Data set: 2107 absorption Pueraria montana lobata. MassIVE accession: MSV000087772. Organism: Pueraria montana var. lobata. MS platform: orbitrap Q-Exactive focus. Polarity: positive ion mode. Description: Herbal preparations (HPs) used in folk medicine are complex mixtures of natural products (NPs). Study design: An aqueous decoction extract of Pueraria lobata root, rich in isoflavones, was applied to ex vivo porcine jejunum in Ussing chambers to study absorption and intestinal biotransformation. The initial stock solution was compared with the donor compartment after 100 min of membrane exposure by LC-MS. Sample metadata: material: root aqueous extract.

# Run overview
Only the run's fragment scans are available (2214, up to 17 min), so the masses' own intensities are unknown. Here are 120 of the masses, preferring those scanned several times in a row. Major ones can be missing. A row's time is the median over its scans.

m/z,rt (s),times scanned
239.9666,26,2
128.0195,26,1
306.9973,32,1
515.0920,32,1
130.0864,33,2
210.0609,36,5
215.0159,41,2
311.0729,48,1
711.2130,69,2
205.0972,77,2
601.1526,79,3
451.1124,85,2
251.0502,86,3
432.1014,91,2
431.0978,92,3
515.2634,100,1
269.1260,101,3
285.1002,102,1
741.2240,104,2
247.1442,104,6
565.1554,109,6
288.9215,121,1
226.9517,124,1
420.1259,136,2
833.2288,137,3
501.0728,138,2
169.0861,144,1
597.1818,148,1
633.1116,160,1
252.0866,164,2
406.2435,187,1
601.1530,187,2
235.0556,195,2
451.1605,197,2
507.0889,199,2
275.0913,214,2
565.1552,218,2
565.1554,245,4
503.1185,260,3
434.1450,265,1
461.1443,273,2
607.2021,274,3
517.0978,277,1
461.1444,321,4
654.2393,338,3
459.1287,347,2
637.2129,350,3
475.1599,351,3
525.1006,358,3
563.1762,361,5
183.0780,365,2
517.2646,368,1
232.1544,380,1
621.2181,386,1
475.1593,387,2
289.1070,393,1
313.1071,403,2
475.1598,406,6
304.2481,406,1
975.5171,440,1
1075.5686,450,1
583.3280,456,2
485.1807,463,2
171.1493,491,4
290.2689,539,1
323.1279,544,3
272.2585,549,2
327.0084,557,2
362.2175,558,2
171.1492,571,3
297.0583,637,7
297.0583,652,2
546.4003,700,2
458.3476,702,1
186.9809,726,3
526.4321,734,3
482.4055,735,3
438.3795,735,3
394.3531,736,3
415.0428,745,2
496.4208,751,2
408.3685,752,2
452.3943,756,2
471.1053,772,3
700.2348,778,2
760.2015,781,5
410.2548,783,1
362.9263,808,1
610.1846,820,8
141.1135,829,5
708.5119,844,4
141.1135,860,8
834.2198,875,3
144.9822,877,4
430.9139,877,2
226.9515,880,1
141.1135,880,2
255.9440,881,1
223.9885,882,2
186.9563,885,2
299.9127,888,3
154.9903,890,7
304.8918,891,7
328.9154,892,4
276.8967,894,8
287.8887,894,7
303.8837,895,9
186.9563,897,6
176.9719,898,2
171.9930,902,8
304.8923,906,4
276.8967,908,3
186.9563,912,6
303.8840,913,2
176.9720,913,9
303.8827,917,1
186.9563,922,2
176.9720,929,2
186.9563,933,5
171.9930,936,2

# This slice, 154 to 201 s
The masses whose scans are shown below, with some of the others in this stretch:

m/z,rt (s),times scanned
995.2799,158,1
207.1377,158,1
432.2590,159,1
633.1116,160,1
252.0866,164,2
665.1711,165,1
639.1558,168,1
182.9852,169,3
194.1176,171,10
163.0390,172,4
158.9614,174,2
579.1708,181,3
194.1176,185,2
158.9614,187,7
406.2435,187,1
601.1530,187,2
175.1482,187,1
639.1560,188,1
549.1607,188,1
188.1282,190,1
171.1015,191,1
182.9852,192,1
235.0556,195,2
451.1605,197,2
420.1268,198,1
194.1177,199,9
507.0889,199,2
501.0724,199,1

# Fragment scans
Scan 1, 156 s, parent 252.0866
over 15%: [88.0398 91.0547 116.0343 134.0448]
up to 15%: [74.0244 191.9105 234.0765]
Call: Putatively Phenylacetylaspartic acid (C12H13NO5, [M+H]+): C(=O)(Cc1ccccc1)NC(CC(=O)O)C(=O)O. Compound class: Organic acids and derivatives / Carboxylic acids and derivatives.

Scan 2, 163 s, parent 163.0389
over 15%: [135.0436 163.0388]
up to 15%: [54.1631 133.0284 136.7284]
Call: The ion is C9H7O3+.

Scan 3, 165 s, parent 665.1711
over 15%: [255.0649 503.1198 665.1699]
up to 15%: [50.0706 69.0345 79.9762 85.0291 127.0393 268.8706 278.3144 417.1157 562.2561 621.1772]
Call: C30H33O17+; most likely C30H32O17 as [M+H]+. No structure assigned. Likely class: Isoflavonoids.
Possible structures for C30H32O17 [M+H]+ (probability):
- O=C(O)CC(=O)OCC1OC(Oc2ccc(-c3coc4cc(OC5OC(CO)C(O)C(O)C5O)ccc4c3=O)cc2)C(O)C(O)C1O (in silico) 8%
- O=C(O)CC(=O)OCC1OC(Oc2ccc3c(=O)c(-c4ccc(OC5OC(CO)C(O)C(O)C5O)cc4)coc3c2)C(O)C(O)C1O (in silico) 6%
- other 86%

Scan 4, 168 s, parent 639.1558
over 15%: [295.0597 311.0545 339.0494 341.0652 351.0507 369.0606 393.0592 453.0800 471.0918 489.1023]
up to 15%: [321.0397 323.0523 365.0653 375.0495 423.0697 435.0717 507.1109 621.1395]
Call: C28H31O17+; most likely C28H30O17 as [M+H]+. No structure assigned.

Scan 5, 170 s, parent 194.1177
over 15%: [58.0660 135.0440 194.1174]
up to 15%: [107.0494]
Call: Tentatively (4-carboxyphenyl)methyl-trimethylazanium, C[N+](C)(C)Cc1ccc(C(=O)O)cc1 (C11H16NO2, [M]+).
Possible structures for C11H16NO2 [M]+ (probability):
- (4-carboxyphenyl)methyl-trimethylazanium, C[N+](C)(C)Cc1ccc(C(=O)O)cc1 58%
- (3-carboxyphenyl)methyl-trimethylazanium, C[N+](C)(C)Cc1cccc(C(=O)O)c1 6%
- other 36%

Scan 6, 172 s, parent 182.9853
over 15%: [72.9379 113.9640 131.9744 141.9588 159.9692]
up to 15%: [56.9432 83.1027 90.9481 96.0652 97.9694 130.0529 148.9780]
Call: Reads as inorganic or metal-containing ion.

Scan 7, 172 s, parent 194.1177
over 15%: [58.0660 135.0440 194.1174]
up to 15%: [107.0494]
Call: Tentatively (4-carboxyphenyl)methyl-trimethylazanium, C[N+](C)(C)Cc1ccc(C(=O)O)cc1 (C11H16NO2, [M]+).
Possible structures for C11H16NO2 [M]+ (probability):
- (4-carboxyphenyl)methyl-trimethylazanium, C[N+](C)(C)Cc1ccc(C(=O)O)cc1 58%
- (3-carboxyphenyl)methyl-trimethylazanium, C[N+](C)(C)Cc1cccc(C(=O)O)c1 6%
- other 36%

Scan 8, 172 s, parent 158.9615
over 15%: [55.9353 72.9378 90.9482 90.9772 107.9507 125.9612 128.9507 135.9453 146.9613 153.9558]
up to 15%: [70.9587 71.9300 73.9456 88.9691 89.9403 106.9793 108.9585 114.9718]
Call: Reads as salt cluster ion.

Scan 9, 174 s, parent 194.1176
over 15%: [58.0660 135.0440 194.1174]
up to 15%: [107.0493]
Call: Tentatively (4-carboxyphenyl)methyl-trimethylazanium, C[N+](C)(C)Cc1ccc(C(=O)O)cc1 (C11H16NO2, [M]+).
Possible structures for C11H16NO2 [M]+ (probability):
- (4-carboxyphenyl)methyl-trimethylazanium, C[N+](C)(C)Cc1ccc(C(=O)O)cc1 58%
- (3-carboxyphenyl)methyl-trimethylazanium, C[N+](C)(C)Cc1cccc(C(=O)O)c1 6%
- other 36%

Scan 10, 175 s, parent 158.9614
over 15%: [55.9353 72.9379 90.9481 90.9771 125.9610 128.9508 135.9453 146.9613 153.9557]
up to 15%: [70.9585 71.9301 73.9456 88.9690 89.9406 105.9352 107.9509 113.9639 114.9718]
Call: Reads as salt cluster ion.

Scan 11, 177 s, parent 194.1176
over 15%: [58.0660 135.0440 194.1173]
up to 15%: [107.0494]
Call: Tentatively (4-carboxyphenyl)methyl-trimethylazanium, C[N+](C)(C)Cc1ccc(C(=O)O)cc1 (C11H16NO2, [M]+).
Possible structures for C11H16NO2 [M]+ (probability):
- (4-carboxyphenyl)methyl-trimethylazanium, C[N+](C)(C)Cc1ccc(C(=O)O)cc1 58%
- (3-carboxyphenyl)methyl-trimethylazanium, C[N+](C)(C)Cc1cccc(C(=O)O)c1 6%
- other 36%

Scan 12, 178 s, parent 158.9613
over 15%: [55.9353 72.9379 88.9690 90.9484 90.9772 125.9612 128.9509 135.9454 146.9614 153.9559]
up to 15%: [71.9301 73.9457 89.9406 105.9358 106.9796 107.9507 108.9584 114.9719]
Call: Reads as salt cluster ion.

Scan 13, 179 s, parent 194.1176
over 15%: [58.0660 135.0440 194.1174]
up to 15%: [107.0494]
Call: Tentatively (4-carboxyphenyl)methyl-trimethylazanium, C[N+](C)(C)Cc1ccc(C(=O)O)cc1 (C11H16NO2, [M]+).
Possible structures for C11H16NO2 [M]+ (probability):
- (4-carboxyphenyl)methyl-trimethylazanium, C[N+](C)(C)Cc1ccc(C(=O)O)cc1 58%
- (3-carboxyphenyl)methyl-trimethylazanium, C[N+](C)(C)Cc1cccc(C(=O)O)c1 6%
- other 36%

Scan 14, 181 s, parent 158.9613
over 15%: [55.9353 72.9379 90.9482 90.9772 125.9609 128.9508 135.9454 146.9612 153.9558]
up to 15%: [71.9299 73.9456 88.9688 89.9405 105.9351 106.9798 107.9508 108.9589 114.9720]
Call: Reads as inorganic or metal-containing ion.

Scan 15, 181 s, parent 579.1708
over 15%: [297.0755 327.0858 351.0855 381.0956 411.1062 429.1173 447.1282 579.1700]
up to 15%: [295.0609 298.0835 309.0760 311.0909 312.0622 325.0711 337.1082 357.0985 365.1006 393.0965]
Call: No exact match. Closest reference: Puerarin 6''-O-xyloside, O=c1c(-c2ccc(O)cc2)coc2c(C3OC(COC4OCC(O)C(O)C4O)C(O)C(O)C3O)c(O)ccc12 ([M+H]+ 549.1603), shifted by +30.0106 (+CH2O). (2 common, 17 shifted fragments) Formula C27H30O14, [M+H]+. The scaffold is a hypothesis.

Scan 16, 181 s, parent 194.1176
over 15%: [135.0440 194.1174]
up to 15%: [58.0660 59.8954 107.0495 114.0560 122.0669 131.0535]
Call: Tentatively (4-carboxyphenyl)methyl-trimethylazanium, C[N+](C)(C)Cc1ccc(C(=O)O)cc1 (C11H16NO2, [M]+).
Possible structures for C11H16NO2 [M]+ (probability):
- (4-carboxyphenyl)methyl-trimethylazanium, C[N+](C)(C)Cc1ccc(C(=O)O)cc1 58%
- (3-carboxyphenyl)methyl-trimethylazanium, C[N+](C)(C)Cc1cccc(C(=O)O)c1 6%
- other 36%

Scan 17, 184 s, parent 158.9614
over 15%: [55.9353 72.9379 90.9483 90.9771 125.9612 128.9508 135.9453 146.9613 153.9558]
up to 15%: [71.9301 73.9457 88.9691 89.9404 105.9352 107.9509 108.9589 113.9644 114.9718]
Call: Reads as salt cluster ion.

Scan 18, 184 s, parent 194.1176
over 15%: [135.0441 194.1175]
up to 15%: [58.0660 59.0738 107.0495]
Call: Tentatively (4-carboxyphenyl)methyl-trimethylazanium, C[N+](C)(C)Cc1ccc(C(=O)O)cc1 (C11H16NO2, [M]+).
Possible structures for C11H16NO2 [M]+ (probability):
- (4-carboxyphenyl)methyl-trimethylazanium, C[N+](C)(C)Cc1ccc(C(=O)O)cc1 58%
- (3-carboxyphenyl)methyl-trimethylazanium, C[N+](C)(C)Cc1cccc(C(=O)O)c1 6%
- other 36%

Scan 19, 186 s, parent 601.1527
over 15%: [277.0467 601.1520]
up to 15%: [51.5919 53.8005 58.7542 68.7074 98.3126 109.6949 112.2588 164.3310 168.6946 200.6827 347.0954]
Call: The ion is C27H30NaO14+.

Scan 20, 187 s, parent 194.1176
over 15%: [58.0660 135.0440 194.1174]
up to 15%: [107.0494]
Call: Tentatively (4-carboxyphenyl)methyl-trimethylazanium, C[N+](C)(C)Cc1ccc(C(=O)O)cc1 (C11H16NO2, [M]+).
Possible structures for C11H16NO2 [M]+ (probability):
- (4-carboxyphenyl)methyl-trimethylazanium, C[N+](C)(C)Cc1ccc(C(=O)O)cc1 58%
- (3-carboxyphenyl)methyl-trimethylazanium, C[N+](C)(C)Cc1cccc(C(=O)O)c1 6%
- other 36%

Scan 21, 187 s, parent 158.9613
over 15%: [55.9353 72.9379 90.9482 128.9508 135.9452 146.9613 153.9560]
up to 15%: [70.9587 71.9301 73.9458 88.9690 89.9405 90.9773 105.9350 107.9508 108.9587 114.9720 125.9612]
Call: Reads as salt cluster ion.

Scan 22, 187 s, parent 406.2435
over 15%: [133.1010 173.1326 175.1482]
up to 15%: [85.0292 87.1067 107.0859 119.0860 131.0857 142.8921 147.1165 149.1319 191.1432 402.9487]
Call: C19H36NO8+; most likely C19H32O8 as [M+NH4]+. No structure assigned.

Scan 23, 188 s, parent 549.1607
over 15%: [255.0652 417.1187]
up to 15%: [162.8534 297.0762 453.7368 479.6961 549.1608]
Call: Best ion formula, uncertain: C26H29O13+.
Possible structures for C26H28O13 [M+H]+ (probability):
- Ambonin, O=c1c(-c2ccc(O)cc2)coc2cc(OC3OC(COC4OCC(O)(CO)C4O)C(O)C(O)C3O)ccc12 22%
- O=c1c(-c2ccc(OC3OCC(O)(CO)C3O)cc2)coc2cc(OC3OC(CO)C(O)C(O)C3O)ccc12 4%
- O=c1cc(-c2ccc(O)cc2)oc2cc(OC3OC(CO)C(O)C(O)C3OC3OCC(O)(CO)C3O)ccc12 3%
- other 71%

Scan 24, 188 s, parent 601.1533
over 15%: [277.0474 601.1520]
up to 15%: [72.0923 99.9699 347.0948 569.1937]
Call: The ion is C27H30NaO14+.

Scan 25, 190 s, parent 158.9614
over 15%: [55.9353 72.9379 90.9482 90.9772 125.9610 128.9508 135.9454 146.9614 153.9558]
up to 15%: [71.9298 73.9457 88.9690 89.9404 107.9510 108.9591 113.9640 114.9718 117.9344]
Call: Reads as salt cluster ion.

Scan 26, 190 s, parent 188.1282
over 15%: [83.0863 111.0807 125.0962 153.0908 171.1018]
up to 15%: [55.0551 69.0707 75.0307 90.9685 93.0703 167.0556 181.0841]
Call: The ion is C9H18NO3+. Likely class: Lactones.

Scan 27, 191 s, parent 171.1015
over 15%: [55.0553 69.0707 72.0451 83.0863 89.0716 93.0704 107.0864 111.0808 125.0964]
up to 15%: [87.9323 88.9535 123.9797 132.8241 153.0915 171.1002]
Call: C9H15O3+; most likely C9H14O3 as [M+H]+. No structure assigned.

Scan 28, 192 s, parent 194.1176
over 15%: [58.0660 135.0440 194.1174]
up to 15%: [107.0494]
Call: Tentatively (4-carboxyphenyl)methyl-trimethylazanium, C[N+](C)(C)Cc1ccc(C(=O)O)cc1 (C11H16NO2, [M]+).
Possible structures for C11H16NO2 [M]+ (probability):
- (4-carboxyphenyl)methyl-trimethylazanium, C[N+](C)(C)Cc1ccc(C(=O)O)cc1 58%
- (3-carboxyphenyl)methyl-trimethylazanium, C[N+](C)(C)Cc1cccc(C(=O)O)c1 6%
- other 36%

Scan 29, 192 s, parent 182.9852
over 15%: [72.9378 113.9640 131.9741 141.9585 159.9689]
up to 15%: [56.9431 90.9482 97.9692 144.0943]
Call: Reads as inorganic or metal-containing ion.

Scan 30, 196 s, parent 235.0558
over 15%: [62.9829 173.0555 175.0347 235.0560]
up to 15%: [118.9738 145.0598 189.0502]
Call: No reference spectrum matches. Formula: undetermined. Neutral losses: CH2O2 to 189.0502, C2H4O2 to 175.0347.

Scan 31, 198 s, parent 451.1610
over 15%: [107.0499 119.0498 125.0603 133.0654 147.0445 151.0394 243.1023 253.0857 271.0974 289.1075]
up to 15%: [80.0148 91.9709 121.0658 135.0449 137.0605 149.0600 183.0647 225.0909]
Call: C22H27O10+; most likely C22H26O10 as [M+H]+. No structure assigned.

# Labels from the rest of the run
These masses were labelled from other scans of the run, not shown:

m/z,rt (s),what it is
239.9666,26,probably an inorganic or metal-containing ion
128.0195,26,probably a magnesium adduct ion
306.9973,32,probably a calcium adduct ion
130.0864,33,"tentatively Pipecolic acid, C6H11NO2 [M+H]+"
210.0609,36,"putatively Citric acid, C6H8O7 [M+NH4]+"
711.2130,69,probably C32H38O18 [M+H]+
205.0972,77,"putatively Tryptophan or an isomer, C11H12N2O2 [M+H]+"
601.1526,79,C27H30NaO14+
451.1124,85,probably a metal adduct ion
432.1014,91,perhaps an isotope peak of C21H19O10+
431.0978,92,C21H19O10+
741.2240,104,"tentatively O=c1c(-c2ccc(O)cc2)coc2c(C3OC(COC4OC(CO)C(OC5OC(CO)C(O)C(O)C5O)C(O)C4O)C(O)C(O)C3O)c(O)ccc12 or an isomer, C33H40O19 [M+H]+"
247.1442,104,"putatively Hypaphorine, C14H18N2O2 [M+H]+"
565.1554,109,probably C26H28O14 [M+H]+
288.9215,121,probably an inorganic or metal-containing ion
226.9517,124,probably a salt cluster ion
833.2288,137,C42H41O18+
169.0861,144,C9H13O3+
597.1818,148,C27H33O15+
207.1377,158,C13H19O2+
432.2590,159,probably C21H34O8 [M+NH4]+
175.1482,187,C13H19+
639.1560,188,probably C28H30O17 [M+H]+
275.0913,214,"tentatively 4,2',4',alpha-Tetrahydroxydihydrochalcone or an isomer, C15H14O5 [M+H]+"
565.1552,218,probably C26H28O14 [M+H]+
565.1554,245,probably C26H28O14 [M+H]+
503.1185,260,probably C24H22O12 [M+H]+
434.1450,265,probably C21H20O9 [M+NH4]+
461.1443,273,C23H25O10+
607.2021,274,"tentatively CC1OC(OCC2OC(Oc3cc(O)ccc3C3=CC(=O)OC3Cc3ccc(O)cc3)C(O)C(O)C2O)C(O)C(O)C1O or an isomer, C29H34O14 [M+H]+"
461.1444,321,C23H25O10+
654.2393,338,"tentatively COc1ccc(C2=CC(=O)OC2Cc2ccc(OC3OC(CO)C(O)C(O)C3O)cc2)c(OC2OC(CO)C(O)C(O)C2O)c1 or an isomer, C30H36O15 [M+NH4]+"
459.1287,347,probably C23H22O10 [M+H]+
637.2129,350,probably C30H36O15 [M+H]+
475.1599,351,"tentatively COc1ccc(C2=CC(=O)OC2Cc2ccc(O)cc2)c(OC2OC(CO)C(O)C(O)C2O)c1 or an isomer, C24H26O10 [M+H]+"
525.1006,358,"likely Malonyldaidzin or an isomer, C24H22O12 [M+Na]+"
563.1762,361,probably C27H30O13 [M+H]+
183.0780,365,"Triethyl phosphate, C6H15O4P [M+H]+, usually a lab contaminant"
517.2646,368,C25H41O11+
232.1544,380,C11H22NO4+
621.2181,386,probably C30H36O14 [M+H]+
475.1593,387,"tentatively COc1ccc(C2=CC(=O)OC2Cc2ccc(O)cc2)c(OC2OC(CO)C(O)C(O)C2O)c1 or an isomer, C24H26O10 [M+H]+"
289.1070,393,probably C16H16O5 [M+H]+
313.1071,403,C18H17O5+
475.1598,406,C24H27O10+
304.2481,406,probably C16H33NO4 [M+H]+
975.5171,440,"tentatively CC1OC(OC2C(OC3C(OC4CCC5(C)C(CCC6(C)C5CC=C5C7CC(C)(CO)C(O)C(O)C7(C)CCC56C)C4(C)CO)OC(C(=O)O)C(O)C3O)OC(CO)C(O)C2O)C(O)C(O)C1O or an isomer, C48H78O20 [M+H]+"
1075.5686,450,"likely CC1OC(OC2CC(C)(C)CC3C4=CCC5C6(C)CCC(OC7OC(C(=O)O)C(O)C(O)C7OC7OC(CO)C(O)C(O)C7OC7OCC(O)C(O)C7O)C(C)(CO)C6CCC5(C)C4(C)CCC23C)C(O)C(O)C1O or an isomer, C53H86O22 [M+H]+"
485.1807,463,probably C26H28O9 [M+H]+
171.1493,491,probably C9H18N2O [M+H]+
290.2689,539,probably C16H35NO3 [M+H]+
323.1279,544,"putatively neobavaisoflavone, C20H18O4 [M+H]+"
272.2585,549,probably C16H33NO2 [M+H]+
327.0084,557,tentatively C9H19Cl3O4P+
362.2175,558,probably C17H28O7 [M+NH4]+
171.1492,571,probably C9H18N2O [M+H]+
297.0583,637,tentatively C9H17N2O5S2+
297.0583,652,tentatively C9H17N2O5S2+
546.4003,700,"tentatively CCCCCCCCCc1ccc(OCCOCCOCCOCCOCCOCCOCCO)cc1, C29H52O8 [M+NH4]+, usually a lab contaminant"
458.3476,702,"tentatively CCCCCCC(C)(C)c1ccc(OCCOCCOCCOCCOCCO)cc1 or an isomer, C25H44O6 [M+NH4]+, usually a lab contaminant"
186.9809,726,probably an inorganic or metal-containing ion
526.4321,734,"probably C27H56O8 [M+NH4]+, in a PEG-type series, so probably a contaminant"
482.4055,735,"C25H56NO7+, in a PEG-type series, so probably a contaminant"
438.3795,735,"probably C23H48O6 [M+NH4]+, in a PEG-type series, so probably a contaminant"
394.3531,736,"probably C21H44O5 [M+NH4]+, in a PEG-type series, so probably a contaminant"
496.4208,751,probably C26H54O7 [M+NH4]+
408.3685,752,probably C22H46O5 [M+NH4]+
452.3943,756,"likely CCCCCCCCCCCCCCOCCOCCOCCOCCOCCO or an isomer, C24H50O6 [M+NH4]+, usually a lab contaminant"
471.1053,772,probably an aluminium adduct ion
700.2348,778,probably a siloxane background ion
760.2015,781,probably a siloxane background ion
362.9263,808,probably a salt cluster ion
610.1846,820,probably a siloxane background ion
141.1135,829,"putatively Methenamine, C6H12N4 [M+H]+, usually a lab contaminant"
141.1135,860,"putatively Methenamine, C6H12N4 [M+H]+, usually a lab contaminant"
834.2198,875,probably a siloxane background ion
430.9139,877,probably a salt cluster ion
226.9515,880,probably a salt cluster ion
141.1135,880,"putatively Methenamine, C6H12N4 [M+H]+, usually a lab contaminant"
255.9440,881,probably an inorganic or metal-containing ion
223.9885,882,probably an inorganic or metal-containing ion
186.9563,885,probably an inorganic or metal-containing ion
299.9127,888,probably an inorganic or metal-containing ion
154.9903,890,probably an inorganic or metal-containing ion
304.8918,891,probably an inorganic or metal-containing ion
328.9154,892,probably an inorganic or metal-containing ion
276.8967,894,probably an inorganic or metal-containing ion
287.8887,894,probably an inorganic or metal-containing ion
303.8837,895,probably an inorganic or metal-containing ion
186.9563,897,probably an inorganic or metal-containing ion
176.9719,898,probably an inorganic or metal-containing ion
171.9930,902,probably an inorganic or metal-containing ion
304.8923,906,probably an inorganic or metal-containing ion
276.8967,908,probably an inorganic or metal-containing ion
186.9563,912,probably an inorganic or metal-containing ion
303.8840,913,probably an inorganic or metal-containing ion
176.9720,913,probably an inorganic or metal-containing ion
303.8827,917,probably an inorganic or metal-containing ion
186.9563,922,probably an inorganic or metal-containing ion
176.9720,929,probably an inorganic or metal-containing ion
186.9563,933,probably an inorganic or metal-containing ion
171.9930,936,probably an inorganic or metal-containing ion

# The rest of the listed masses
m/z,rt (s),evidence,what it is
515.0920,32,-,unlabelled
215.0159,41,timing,probably [M+Na]+ of the molecule that gives 210.0609 (putatively Citric acid)
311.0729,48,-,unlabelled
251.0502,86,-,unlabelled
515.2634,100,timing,probably [2M+Na]+ of the molecule that gives 247.1442 (putatively Hypaphorine)
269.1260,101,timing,probably [M+Na]+ of the molecule that gives 247.1442 (putatively Hypaphorine)
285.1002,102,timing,probably [M+K]+ of the molecule that gives 247.1442 (putatively Hypaphorine)
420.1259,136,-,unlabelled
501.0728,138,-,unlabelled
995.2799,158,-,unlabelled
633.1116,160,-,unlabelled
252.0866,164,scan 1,"putatively Phenylacetylaspartic acid, C12H13NO5 [M+H]+"
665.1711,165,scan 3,probably C30H32O17 [M+H]+
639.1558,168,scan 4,probably C28H30O17 [M+H]+
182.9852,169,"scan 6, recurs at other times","probably an inorganic or metal-containing ion (perhaps background, or a peak's tail)"
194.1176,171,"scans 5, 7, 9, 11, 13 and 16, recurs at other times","tentatively (4-carboxyphenyl)methyl-trimethylazanium, C11H16NO2 [M]+, usually a lab contaminant (perhaps background, or a peak's tail)"
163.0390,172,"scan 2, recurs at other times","C9H7O3+ (perhaps background, or a peak's tail)"
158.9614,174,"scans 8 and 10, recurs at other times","probably a salt cluster ion (perhaps background, or a peak's tail)"
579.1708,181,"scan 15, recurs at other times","probably C27H30O14 [M+H]+ (perhaps background, or a peak's tail)"
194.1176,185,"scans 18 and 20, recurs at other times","tentatively (4-carboxyphenyl)methyl-trimethylazanium, C11H16NO2 [M]+, usually a lab contaminant (perhaps background, or a peak's tail)"
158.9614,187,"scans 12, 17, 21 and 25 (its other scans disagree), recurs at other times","probably a salt cluster ion (perhaps background, or a peak's tail)"
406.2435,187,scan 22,probably C19H32O8 [M+NH4]+
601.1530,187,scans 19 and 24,C27H30NaO14+
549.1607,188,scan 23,tentatively C26H29O13+
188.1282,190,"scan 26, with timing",probably [M+NH4]+ of the molecule that gives 171.1015 (C9H14O3)
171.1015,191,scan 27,probably C9H14O3 [M+H]+
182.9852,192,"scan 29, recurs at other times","probably an inorganic or metal-containing ion (perhaps background, or a peak's tail)"
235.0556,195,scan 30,unlabelled
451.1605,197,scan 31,probably C22H26O10 [M+H]+
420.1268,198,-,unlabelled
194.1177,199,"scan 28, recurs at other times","tentatively (4-carboxyphenyl)methyl-trimethylazanium, C11H16NO2 [M]+, usually a lab contaminant (perhaps background, or a peak's tail)"
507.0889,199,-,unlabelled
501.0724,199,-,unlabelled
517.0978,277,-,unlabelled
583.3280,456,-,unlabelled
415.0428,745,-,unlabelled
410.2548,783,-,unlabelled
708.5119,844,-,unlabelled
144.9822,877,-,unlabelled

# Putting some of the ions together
- At 36 s, 2 masses probably come from one molecule, putatively Citric acid (C6H8O7): 210.0609 [M+NH4]+ and 215.0159 [M+Na]+.
- At 104 s, 4 masses probably come from one molecule, putatively Hypaphorine (C14H18N2O2): 247.1442 [M+H]+, 269.1260 [M+Na]+, 285.1002 [M+K]+ and 515.2634 [2M+Na]+.
- At 191 s, 2 masses probably come from one molecule, C9H14O3: 171.1015 [M+H]+ and 188.1282 [M+NH4]+.